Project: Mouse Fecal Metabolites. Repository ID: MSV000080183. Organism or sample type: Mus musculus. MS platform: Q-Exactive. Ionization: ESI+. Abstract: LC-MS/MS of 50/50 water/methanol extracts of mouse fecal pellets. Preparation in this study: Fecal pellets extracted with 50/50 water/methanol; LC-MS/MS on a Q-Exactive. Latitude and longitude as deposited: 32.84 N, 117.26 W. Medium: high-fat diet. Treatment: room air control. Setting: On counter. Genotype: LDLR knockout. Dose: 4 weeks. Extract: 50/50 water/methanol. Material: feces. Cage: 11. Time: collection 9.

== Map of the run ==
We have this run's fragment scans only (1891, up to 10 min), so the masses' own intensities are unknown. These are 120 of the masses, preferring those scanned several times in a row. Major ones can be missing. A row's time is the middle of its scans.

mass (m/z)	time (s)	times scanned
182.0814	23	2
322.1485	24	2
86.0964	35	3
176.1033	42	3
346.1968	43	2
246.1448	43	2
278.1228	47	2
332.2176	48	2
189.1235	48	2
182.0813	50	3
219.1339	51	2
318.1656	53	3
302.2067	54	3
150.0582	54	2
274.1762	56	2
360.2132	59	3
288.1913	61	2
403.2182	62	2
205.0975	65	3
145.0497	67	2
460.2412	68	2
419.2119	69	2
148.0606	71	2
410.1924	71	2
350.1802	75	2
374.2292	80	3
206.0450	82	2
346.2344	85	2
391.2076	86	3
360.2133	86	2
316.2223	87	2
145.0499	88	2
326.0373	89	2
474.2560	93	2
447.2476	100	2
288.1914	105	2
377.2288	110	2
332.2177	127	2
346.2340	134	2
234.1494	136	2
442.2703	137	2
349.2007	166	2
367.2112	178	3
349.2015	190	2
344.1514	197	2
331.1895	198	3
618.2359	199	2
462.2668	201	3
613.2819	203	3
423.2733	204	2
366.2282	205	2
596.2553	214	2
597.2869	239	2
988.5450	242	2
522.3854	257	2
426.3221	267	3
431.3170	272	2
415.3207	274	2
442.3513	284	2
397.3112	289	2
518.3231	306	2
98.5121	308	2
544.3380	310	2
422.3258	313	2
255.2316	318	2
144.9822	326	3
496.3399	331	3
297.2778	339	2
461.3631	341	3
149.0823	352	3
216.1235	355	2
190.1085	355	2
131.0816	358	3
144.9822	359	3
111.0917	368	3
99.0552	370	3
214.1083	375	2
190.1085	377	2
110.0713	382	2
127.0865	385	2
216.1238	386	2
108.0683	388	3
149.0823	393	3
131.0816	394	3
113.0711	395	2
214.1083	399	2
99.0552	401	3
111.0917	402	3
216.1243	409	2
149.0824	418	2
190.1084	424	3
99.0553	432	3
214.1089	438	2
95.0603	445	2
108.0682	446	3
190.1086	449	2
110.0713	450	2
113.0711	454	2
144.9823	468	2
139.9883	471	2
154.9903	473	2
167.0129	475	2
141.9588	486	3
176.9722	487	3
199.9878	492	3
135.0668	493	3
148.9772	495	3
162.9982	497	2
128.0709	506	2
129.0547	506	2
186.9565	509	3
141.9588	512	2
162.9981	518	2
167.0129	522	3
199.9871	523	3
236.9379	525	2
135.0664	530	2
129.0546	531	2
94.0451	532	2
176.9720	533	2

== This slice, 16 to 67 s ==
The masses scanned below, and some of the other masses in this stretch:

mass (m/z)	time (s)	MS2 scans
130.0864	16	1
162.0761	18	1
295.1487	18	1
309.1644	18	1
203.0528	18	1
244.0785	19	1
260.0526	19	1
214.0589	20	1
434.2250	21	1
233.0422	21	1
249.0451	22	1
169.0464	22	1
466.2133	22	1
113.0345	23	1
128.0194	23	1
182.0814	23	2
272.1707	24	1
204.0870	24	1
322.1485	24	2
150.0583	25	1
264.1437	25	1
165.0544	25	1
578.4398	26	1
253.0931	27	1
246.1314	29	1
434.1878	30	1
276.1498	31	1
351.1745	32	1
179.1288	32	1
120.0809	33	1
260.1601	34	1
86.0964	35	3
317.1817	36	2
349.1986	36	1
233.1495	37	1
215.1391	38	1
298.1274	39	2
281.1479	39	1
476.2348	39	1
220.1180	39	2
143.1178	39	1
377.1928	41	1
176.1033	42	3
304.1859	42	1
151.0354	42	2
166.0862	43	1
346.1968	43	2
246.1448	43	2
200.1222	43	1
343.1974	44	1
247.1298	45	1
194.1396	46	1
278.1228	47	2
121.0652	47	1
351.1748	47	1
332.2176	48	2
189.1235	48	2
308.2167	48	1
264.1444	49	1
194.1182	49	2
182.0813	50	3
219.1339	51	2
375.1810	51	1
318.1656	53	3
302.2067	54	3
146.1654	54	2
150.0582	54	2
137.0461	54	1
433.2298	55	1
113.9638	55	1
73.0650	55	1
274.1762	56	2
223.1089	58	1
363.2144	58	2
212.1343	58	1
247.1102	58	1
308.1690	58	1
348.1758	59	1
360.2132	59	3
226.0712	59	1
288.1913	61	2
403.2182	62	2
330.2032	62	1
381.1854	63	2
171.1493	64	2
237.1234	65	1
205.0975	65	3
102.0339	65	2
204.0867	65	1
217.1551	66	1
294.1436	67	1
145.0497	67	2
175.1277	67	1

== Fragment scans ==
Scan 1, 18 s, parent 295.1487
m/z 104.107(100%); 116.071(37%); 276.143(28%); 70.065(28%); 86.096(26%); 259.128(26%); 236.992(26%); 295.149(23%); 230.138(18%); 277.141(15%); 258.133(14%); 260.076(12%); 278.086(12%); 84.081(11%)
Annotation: Fragment formulas: 116.071 C5H10NO2+, 104.107 C5H14NO+, 70.065 C4H8N+. C11H23N2O7+; most likely C11H22N2O7 as [M+H]+. No structure assigned. Confidence 0.91.
Structure candidates for C11H22N2O7 [M+H]+, most likely first: NCCCC(NCC(=O)C(O)C(O)C(O)CO)C(=O)O: 12%; NC(CCCNCC(=O)C(O)C(O)C(O)CO)C(=O)O (in silico): 6%; NC(CCCNCC1(O)OC(CO)C(O)C1O)C(=O)O (in silico): 3%; something else: 79%

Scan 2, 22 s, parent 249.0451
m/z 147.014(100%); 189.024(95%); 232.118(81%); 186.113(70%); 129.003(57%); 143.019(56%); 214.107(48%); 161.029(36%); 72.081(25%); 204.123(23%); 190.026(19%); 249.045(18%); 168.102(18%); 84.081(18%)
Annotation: Precursor loses C2H4O2 to 189.024.

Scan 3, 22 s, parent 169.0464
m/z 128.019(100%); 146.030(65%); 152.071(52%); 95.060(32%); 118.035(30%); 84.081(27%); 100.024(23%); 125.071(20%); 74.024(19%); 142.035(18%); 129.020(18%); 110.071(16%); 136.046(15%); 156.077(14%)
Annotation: Precursor loses HCN to 142.035. By mass alone: 95.060 C5H7N2+.

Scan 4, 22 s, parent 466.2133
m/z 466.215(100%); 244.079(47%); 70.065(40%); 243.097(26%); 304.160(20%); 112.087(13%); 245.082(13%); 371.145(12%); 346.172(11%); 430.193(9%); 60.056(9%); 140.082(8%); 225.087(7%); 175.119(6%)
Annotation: Precursor loses 2 H2O to 430.193, C6H10O5 to 304.160. C17H32N5O10+; most likely C17H31N5O10 as [M+H]+. No structure assigned. Confidence 0.86.
Structure candidates for C17H31N5O10 [M+H]+, most likely first: N=C(N)NCCCC(NCC(=O)C(O)C(O)C(O)CO)C(=O)NC(CCC(=O)O)C(=O)O (in silico): 10%; NC(N)=NCCCC(NCC1(O)OCC(O)C(O)C1O)C(=O)NC(CCC(=O)O)C(=O)O (in silico): 7%; something else: 83%

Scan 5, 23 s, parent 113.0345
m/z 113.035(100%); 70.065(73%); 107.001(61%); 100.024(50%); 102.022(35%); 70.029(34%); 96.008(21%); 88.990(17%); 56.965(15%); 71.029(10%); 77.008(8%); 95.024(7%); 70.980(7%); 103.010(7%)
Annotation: Precursor loses NH3 to 96.008, H2O to 95.024, HNCO to 70.029. Assigned ions: 96.008 C4H2NO2+, 95.024 C4H3N2O+, 70.029 C3H4NO+. C4H5N2O2+; most likely C4H4N2O2 as [M+H]+. No structure assigned. Much of the strong signal is not assigned to this ion.

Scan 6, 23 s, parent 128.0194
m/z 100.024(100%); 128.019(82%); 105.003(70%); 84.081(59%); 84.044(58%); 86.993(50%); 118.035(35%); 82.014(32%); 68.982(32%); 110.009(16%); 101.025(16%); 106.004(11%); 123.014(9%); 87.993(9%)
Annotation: Probably not a sample metabolite as such: magnesium adduct ion, MgC3H6NO3+. Confidence 0.73.

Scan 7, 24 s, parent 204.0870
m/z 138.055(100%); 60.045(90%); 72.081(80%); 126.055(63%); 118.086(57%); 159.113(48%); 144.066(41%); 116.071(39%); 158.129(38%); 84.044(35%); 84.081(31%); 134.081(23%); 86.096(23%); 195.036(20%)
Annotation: Precursor loses C2H4O2 to 144.066, C3H2O3 to 118.086. [M+H-H2O]+ of C8H15NO6; a weak lead is N-acetylglucosamine, CC(=O)NC1C(O)OC(CO)C(O)C1O or something close to it. Confidence 0.65.
Structure candidates, most likely first: N-acetylglucosamine, CC(=O)NC1C(O)OC(CO)C(O)C1O as [M+H-H2O]+: 24%; CC(=O)NC1C2COC(O2)C(O)C1O as [M+H]+: 3%; something else: 73%

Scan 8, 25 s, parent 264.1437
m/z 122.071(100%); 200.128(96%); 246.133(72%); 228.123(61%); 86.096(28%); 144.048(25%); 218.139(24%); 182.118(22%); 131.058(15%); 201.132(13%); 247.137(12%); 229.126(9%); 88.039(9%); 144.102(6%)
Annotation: Precursor loses H2O to 246.133, 2 H2O to 228.123, CH2O2 to 218.139, CH2O2 + H2O to 200.128. C11H22NO6+; most likely C11H21NO6 as [M+H]+. No structure assigned. Confidence 0.98. Likely class: Carboxylic acids and derivatives.
Structure candidates for C11H21NO6 [M+H]+, most likely first: CC(C)CC(NCC(=O)C(O)C(O)CO)C(=O)O: 19%; CC(C)CC(NCC1(O)OCC(O)C1O)C(=O)O (in silico): 6%; something else: 75%

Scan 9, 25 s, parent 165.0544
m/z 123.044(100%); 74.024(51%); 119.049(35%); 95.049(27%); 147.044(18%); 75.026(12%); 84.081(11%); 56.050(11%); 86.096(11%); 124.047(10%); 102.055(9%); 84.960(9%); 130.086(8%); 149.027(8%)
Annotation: Precursor loses H2O to 147.044, C2H2O to 123.044, CH2O2 to 119.049. By mass alone: 102.055 C4H8NO2+, 86.096 C5H12N+, 56.050 C3H6N+.

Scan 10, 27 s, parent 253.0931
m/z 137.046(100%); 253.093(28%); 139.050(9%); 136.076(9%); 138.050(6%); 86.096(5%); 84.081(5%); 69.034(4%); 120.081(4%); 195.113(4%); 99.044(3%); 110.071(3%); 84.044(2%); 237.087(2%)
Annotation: C10H13N4O4+; most likely C10H12N4O4 as [M+H]+. No structure assigned. Confidence 0.92.
Structure candidates for C10H12N4O4 [M+H]+, most likely first: Deoxyinosine, O=c1[nH]cnc2c1ncn2C1CC(O)C(CO)O1: 17%; O=c1[nH]cnc2c1ncn2C1COC(CO)C1O: 3%; something else: 80%

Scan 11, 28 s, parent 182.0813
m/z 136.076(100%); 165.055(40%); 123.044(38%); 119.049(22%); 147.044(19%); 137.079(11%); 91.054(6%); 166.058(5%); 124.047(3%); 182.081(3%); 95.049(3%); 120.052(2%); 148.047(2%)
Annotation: Assigned product ions: 165.055 C9H9O3+, 147.044 C9H7O2+, 136.076 C8H10NO+, 123.044 C7H7O2+, 119.049 C8H7O+, 91.054 C7H7+. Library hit: Tyrosine; C9H11NO3; [M+H]+; NC(Cc1ccc(O)cc1)C(=O)O.

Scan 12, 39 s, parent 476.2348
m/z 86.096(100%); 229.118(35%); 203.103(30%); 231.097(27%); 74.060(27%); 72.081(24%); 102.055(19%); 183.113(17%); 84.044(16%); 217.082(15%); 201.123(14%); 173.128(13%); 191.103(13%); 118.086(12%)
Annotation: Tentative composition C19H34N5O9+. This spectrum alone may not be enough to confirm it. Confidence 0.65.

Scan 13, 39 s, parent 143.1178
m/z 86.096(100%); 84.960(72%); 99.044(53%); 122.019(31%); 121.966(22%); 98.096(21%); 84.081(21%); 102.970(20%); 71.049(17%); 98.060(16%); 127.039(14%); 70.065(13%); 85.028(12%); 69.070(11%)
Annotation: Precursor loses CH3NO to 98.096, C2H7N to 98.060. Tentative composition C7H15N2O+. May be an in-source fragment.

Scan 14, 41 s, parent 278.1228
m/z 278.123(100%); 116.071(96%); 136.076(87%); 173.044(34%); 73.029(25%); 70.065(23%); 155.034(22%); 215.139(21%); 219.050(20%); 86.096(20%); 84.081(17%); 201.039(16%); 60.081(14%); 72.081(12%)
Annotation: Precursor loses C3H9N to 219.050, C6H10O5 to 116.071. Peaks explained: 136.076 C8H10NO+, 116.071 C5H10NO2+. Tentative composition C11H20NO7+. Confidence 0.86.

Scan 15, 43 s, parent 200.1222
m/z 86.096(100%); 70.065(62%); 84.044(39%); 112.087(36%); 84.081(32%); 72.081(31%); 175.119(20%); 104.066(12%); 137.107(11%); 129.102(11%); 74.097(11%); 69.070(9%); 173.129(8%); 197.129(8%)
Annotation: By mass alone: 137.107 C8H13N2+, 86.096 C5H12N+, 84.081 C5H10N+, 72.081 C4H10N+, 70.065 C4H8N+. Often a marker: 86.096 (leucine or isoleucine immonium), 84.081 (lysine or pipecolate immonium), 70.065 (proline immonium); isomers are possible.

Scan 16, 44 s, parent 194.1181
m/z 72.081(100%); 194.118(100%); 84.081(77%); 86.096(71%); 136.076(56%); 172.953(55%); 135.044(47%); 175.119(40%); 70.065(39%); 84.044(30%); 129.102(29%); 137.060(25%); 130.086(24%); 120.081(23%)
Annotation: Precursor loses C3H9N to 135.044. Assigned ions: 84.081 C5H10N+, 72.081 C4H10N+. Tentative composition C11H16NO2+. Confidence 0.53.

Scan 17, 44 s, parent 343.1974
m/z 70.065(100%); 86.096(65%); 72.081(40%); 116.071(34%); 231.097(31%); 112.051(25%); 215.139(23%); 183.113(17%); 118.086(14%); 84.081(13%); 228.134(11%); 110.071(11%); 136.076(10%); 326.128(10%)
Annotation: [M+H]+ of C15H26N4O5; a weak lead is Leu-Asn-Pro, CC(C)CC(N)C(=O)NC(CC(N)=O)C(=O)N1CCCC1C(=O)O or something close to it. Confidence 0.52.
Structure candidates for C15H26N4O5 [M+H]+, most likely first: Leu-Asn-Pro, CC(C)CC(N)C(=O)NC(CC(N)=O)C(=O)N1CCCC1C(=O)O: 12%; Ile-Asn-Pro, CCC(C)C(N)C(=O)NC(CC(N)=O)C(=O)N1CCCC1C(=O)O: 6%; something else: 82%

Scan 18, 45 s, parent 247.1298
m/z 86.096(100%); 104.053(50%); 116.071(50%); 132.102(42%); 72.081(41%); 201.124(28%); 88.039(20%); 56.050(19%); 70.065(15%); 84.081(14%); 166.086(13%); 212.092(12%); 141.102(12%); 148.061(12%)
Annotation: Precursor loses CH2O2 to 201.124. Assigned product ions: 132.102 C6H14NO2+, 116.071 C5H10NO2+, 86.096 C5H12N+, 72.081 C4H10N+. [M+H]+ of C10H18N2O5; a weak lead is Asp-Ile, CCC(C)C(NC(=O)C(N)CC(=O)O)C(=O)O or something close to it. Confidence 0.62.

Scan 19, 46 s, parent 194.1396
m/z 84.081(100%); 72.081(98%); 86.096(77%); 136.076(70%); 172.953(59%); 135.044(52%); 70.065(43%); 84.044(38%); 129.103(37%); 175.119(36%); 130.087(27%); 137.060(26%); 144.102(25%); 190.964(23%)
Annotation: By mass alone: 129.103 C6H13N2O+, 86.096 C5H12N+, 72.081 C4H10N+. Often a marker: 86.096 (leucine or isoleucine immonium); isomers are possible. Formula candidates: C8H20NO4+ 0.11.

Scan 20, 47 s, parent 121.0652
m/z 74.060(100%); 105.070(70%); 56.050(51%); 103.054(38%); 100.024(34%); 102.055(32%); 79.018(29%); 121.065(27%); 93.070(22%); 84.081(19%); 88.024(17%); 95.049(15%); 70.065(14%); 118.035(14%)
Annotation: Precursor loses H2O to 103.054, CO to 93.070, C3H6 to 79.018. By mass alone: 105.070 C8H9+, 103.054 C8H7+, 93.070 C7H9+, 79.018 C5H3O+.

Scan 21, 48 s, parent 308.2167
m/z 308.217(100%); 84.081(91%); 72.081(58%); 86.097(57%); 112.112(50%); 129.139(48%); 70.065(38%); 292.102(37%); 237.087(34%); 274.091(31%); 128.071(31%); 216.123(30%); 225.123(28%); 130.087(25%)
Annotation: Tentative composition C13H30N3O5+. Confidence 0.52.
Structure candidates for C13H29N3O5 [M+H]+, most likely first: NCCCNCCCCNCC(=O)C(O)C(O)C(O)CO (in silico): 12%; something else: 88%

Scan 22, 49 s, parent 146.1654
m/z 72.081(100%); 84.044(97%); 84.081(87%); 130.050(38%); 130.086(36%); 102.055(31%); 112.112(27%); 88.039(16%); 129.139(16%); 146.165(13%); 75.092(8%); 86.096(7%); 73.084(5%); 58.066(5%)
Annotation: Precursor loses NH3 to 129.139. Best structure, with high confidence: spermidine, NCCCCNCCCN (C7H19N3, [M+H]+). Much of the strong signal is not assigned to this ion.

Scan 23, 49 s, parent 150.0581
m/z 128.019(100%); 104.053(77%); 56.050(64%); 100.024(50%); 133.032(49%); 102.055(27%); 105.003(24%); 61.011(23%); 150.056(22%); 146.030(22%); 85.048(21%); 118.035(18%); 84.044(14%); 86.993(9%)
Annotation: Precursor loses NH3 to 133.032, CH2O2 to 104.053, CH4S to 102.055. The ion is C5H12NO2S+. Confidence 1.00.

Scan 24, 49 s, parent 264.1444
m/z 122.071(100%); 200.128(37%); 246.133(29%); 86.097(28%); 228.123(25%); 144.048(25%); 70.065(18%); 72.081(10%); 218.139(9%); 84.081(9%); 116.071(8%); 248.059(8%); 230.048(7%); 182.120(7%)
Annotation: Precursor loses H2O to 246.133, 2 H2O to 228.123, CH2O2 + H2O to 200.128. Tentative composition C11H22NO6+. Confidence 0.89.

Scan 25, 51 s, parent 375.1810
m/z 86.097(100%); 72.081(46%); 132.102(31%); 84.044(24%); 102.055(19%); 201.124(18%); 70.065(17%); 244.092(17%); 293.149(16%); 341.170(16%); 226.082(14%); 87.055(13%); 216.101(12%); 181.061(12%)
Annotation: By mass alone: 132.102 C6H14NO2+, 102.055 C4H8NO2+, 86.097 C5H12N+, 84.044 C4H6NO+, 72.081 C4H10N+. Often a marker: 86.097 (leucine or isoleucine immonium), 84.044 (glutamate or glutamine fragment); isomers are possible.

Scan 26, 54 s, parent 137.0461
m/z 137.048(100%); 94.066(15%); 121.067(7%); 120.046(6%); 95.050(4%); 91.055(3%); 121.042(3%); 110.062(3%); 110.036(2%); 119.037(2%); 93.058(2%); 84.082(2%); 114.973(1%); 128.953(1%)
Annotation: Precursor loses HCN to 110.036, CO2 to 93.058.

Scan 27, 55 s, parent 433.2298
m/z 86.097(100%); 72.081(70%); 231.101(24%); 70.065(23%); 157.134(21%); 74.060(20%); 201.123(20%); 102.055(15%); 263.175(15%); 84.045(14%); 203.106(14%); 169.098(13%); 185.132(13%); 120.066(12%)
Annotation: C18H33N4O8+; most likely C18H32N4O8 as [M+H]+. No structure assigned. This scan alone may not settle the call. Confidence 0.88.

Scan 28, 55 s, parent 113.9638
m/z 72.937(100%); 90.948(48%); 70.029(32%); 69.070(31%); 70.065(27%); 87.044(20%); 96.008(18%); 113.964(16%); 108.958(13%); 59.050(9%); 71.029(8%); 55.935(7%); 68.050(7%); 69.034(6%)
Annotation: Probably not a sample metabolite as such: iron adduct ion, FeC2H4NO+. Confidence 0.97.

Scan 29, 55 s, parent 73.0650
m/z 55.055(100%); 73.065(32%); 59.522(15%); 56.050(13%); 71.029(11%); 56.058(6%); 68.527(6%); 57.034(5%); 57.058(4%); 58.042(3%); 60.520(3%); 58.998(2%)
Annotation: Precursor loses H2O to 55.055. Assigned product ions: 57.034 C3H5O+, 55.055 C4H7+. C4H9O+; most likely C4H8O as [M+H]+. No structure assigned. Confidence 0.99. Likely class: Organooxygen compounds.
Structure candidates for C4H8O [M+H]+, most likely first: 2-methylpropanal, CC(C)C=O: 39%; Butanone, CCC(C)=O: 11%; something else: 50%

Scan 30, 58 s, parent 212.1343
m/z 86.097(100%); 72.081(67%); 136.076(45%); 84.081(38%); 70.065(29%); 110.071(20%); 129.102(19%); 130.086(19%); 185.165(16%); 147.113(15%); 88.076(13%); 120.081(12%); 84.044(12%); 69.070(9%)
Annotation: Unknown.

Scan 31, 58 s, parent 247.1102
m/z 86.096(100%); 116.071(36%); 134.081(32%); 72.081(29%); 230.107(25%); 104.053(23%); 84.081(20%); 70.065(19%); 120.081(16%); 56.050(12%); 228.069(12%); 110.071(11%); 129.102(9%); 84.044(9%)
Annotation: [M+H]+ of C10H18N2O3S; a weak lead is Methionylproline, CSCCC(N)C(=O)N1CCCC1C(=O)O or something close to it. Confidence 0.65.

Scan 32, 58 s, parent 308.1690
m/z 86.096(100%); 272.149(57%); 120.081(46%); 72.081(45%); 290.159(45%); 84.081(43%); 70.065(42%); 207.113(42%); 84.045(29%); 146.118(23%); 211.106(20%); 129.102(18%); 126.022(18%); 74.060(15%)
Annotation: Precursor loses H2O to 290.159, 2 H2O to 272.149, C6H10O5 to 146.118. Tentative composition C13H26NO7+. Confidence 0.52.

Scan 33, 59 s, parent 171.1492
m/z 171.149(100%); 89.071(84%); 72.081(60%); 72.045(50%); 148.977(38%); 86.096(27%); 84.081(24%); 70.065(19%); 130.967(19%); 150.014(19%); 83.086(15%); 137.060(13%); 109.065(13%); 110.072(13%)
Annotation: Assigned product ions: 89.071 C3H9N2O+, 86.096 C5H12N+, 84.081 C5H10N+, 72.081 C4H10N+, 72.045 C3H6NO+, 70.065 C4H8N+. C9H19N2O+; most likely C9H18N2O as [M+H]+. No structure assigned. Confidence 0.87.

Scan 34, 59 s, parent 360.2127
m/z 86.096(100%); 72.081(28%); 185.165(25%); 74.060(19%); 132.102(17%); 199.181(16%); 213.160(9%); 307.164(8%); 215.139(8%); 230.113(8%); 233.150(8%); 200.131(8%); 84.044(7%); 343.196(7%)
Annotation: Fragments: 199.181 C11H23N2O+, 185.165 C10H21N2O+, 132.102 C6H14NO2+, 86.096 C5H12N+, 74.060 C3H8NO+, 72.081 C4H10N+. [M+H]+ of C16H29N3O6; a weak lead is Leu-Val-Glu, CC(C)CC(N)C(=O)NC(C(=O)NC(CCC(=O)O)C(=O)O)C(C)C or something close to it. Confidence 0.50.
Structure candidates for C16H29N3O6 [M+H]+, most likely first: Leu-Val-Glu, CC(C)CC(N)C(=O)NC(C(=O)NC(CCC(=O)O)C(=O)O)C(C)C: 8%; Val-Leu-Glu, CC(C)CC(NC(=O)C(N)C(C)C)C(=O)NC(CCC(=O)O)C(=O)O: 6%; something else: 86%

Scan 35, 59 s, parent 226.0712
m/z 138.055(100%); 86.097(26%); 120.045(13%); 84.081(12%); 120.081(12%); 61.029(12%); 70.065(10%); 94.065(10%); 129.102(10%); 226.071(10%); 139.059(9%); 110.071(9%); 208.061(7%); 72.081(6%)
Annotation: C10H12NO5+; most likely C10H11NO5 as [M+H]+. No structure assigned. Confidence 0.99.
Structure candidates for C10H11NO5 [M+H]+, most likely first: O=C(O)c1ccc(NC(=O)C(O)CO)cc1 (in silico): 12%; 2,3-dihydroxypropanoyl 4-aminobenzoate, Nc1ccc(C(=O)OC(=O)C(O)CO)cc1: 4%; something else: 84%

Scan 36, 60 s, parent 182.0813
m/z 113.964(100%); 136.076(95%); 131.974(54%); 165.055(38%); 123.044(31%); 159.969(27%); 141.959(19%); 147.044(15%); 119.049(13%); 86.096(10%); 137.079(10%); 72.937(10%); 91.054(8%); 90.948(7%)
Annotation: Precursor loses NH3 to 165.055, H2O + NH3 to 147.044, CH2O2 to 136.076. The ion is C9H12NO3+. May be an in-source fragment.

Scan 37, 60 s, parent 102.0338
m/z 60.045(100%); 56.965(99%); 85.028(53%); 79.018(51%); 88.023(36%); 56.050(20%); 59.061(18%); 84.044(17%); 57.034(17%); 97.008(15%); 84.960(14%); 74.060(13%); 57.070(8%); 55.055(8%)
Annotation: No confident match or formula.

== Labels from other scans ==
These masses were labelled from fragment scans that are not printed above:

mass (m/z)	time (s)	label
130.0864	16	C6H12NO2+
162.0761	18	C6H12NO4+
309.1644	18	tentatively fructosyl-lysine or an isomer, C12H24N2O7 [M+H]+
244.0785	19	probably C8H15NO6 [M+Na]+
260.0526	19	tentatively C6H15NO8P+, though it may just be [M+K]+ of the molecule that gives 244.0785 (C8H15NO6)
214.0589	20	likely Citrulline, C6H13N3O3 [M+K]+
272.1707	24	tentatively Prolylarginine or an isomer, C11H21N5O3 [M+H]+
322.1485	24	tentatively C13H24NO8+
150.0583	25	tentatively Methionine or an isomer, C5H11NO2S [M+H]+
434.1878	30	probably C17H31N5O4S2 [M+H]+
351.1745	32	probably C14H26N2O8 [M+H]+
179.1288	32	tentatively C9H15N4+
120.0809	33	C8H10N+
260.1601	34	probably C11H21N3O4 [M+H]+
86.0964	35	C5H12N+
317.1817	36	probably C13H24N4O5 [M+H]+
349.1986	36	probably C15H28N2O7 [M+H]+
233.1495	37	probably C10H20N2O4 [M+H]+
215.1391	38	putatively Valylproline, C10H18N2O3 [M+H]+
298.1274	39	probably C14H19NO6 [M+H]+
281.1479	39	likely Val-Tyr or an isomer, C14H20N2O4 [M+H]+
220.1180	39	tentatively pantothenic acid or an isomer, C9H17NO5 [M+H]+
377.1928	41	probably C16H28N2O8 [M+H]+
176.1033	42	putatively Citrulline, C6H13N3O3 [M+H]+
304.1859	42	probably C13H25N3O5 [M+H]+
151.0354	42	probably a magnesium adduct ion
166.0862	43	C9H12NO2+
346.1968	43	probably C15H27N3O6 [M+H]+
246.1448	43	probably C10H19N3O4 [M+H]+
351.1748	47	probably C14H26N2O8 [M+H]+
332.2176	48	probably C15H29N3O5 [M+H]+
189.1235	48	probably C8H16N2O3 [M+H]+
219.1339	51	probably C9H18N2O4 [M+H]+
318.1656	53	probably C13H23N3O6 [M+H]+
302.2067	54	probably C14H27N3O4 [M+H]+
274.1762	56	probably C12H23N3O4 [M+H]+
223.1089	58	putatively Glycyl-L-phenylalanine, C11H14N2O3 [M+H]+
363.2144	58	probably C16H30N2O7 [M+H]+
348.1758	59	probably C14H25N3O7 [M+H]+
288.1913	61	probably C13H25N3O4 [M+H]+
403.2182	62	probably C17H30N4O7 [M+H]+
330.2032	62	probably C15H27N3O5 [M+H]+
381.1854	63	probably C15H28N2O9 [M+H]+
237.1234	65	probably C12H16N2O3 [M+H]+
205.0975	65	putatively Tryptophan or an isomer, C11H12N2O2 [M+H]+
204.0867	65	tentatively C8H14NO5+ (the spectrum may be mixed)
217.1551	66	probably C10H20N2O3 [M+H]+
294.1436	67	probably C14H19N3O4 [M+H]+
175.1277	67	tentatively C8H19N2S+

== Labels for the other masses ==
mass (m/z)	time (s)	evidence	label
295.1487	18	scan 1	probably C11H22N2O7 [M+H]+
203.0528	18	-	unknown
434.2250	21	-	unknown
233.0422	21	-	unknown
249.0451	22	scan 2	unknown
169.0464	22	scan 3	unknown
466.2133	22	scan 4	probably C17H31N5O10 [M+H]+
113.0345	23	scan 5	probably C4H4N2O2 [M+H]+ (the spectrum may be mixed)
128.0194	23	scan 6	probably a magnesium adduct ion
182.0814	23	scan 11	putatively Tyrosine, C9H11NO3 [M+H]+
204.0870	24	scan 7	tentatively N-acetylglucosamine or an isomer, C8H15NO6 [M+H-H2O]+
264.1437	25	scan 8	probably C11H21NO6 [M+H]+
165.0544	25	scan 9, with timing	probably [M+H-NH3]+ of the molecule that gives 182.0814 (putatively Tyrosine)
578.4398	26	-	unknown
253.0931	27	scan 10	probably C10H12N4O4 [M+H]+
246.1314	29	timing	probably [M+H-H2O]+ of the molecule that gives 264.1437 (C11H21NO6)
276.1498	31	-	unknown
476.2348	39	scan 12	tentatively C19H34N5O9+
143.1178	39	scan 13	tentatively C7H15N2O+
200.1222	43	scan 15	unknown
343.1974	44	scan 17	tentatively Leu-Asn-Pro or an isomer, C15H26N4O5 [M+H]+
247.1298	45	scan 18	tentatively Asp-Ile or an isomer, C10H18N2O5 [M+H]+
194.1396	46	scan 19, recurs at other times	unknown (perhaps background, or a peak's tail)
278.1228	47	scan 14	tentatively C11H20NO7+
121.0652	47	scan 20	unknown
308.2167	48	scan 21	tentatively C13H30N3O5+
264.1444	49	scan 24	tentatively C11H22NO6+
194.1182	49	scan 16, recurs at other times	tentatively C11H16NO2+ (perhaps background, or a peak's tail)
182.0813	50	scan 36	probably C9H12NO3+
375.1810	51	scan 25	unknown
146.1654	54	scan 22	likely spermidine, C7H19N3 [M+H]+ (the spectrum may be mixed)
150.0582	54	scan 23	C5H12NO2S+
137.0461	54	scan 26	unknown
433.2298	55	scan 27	probably C18H32N4O8 [M+H]+
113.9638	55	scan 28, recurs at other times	probably an iron adduct ion (perhaps background, or a peak's tail)
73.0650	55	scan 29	probably C4H8O [M+H]+
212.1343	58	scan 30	unknown
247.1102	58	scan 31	tentatively Methionylproline or an isomer, C10H18N2O3S [M+H]+
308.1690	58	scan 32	tentatively C13H26NO7+
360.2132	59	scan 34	tentatively Leu-Val-Glu or an isomer, C16H29N3O6 [M+H]+
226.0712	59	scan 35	probably C10H11NO5 [M+H]+
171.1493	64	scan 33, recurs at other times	probably C9H18N2O [M+H]+ (perhaps background, or a peak's tail)
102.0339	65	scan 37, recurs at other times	unknown (perhaps background, or a peak's tail)
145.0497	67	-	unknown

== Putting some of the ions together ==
- At 23 s, 2 masses probably come from one molecule, putatively Tyrosine (C9H11NO3): 182.0814 [M+H]+ and 165.0544 [M+H-NH3]+.
- At 25 s, 2 masses probably come from one molecule, C11H21NO6: 264.1437 [M+H]+ and 246.1314 [M+H-H2O]+.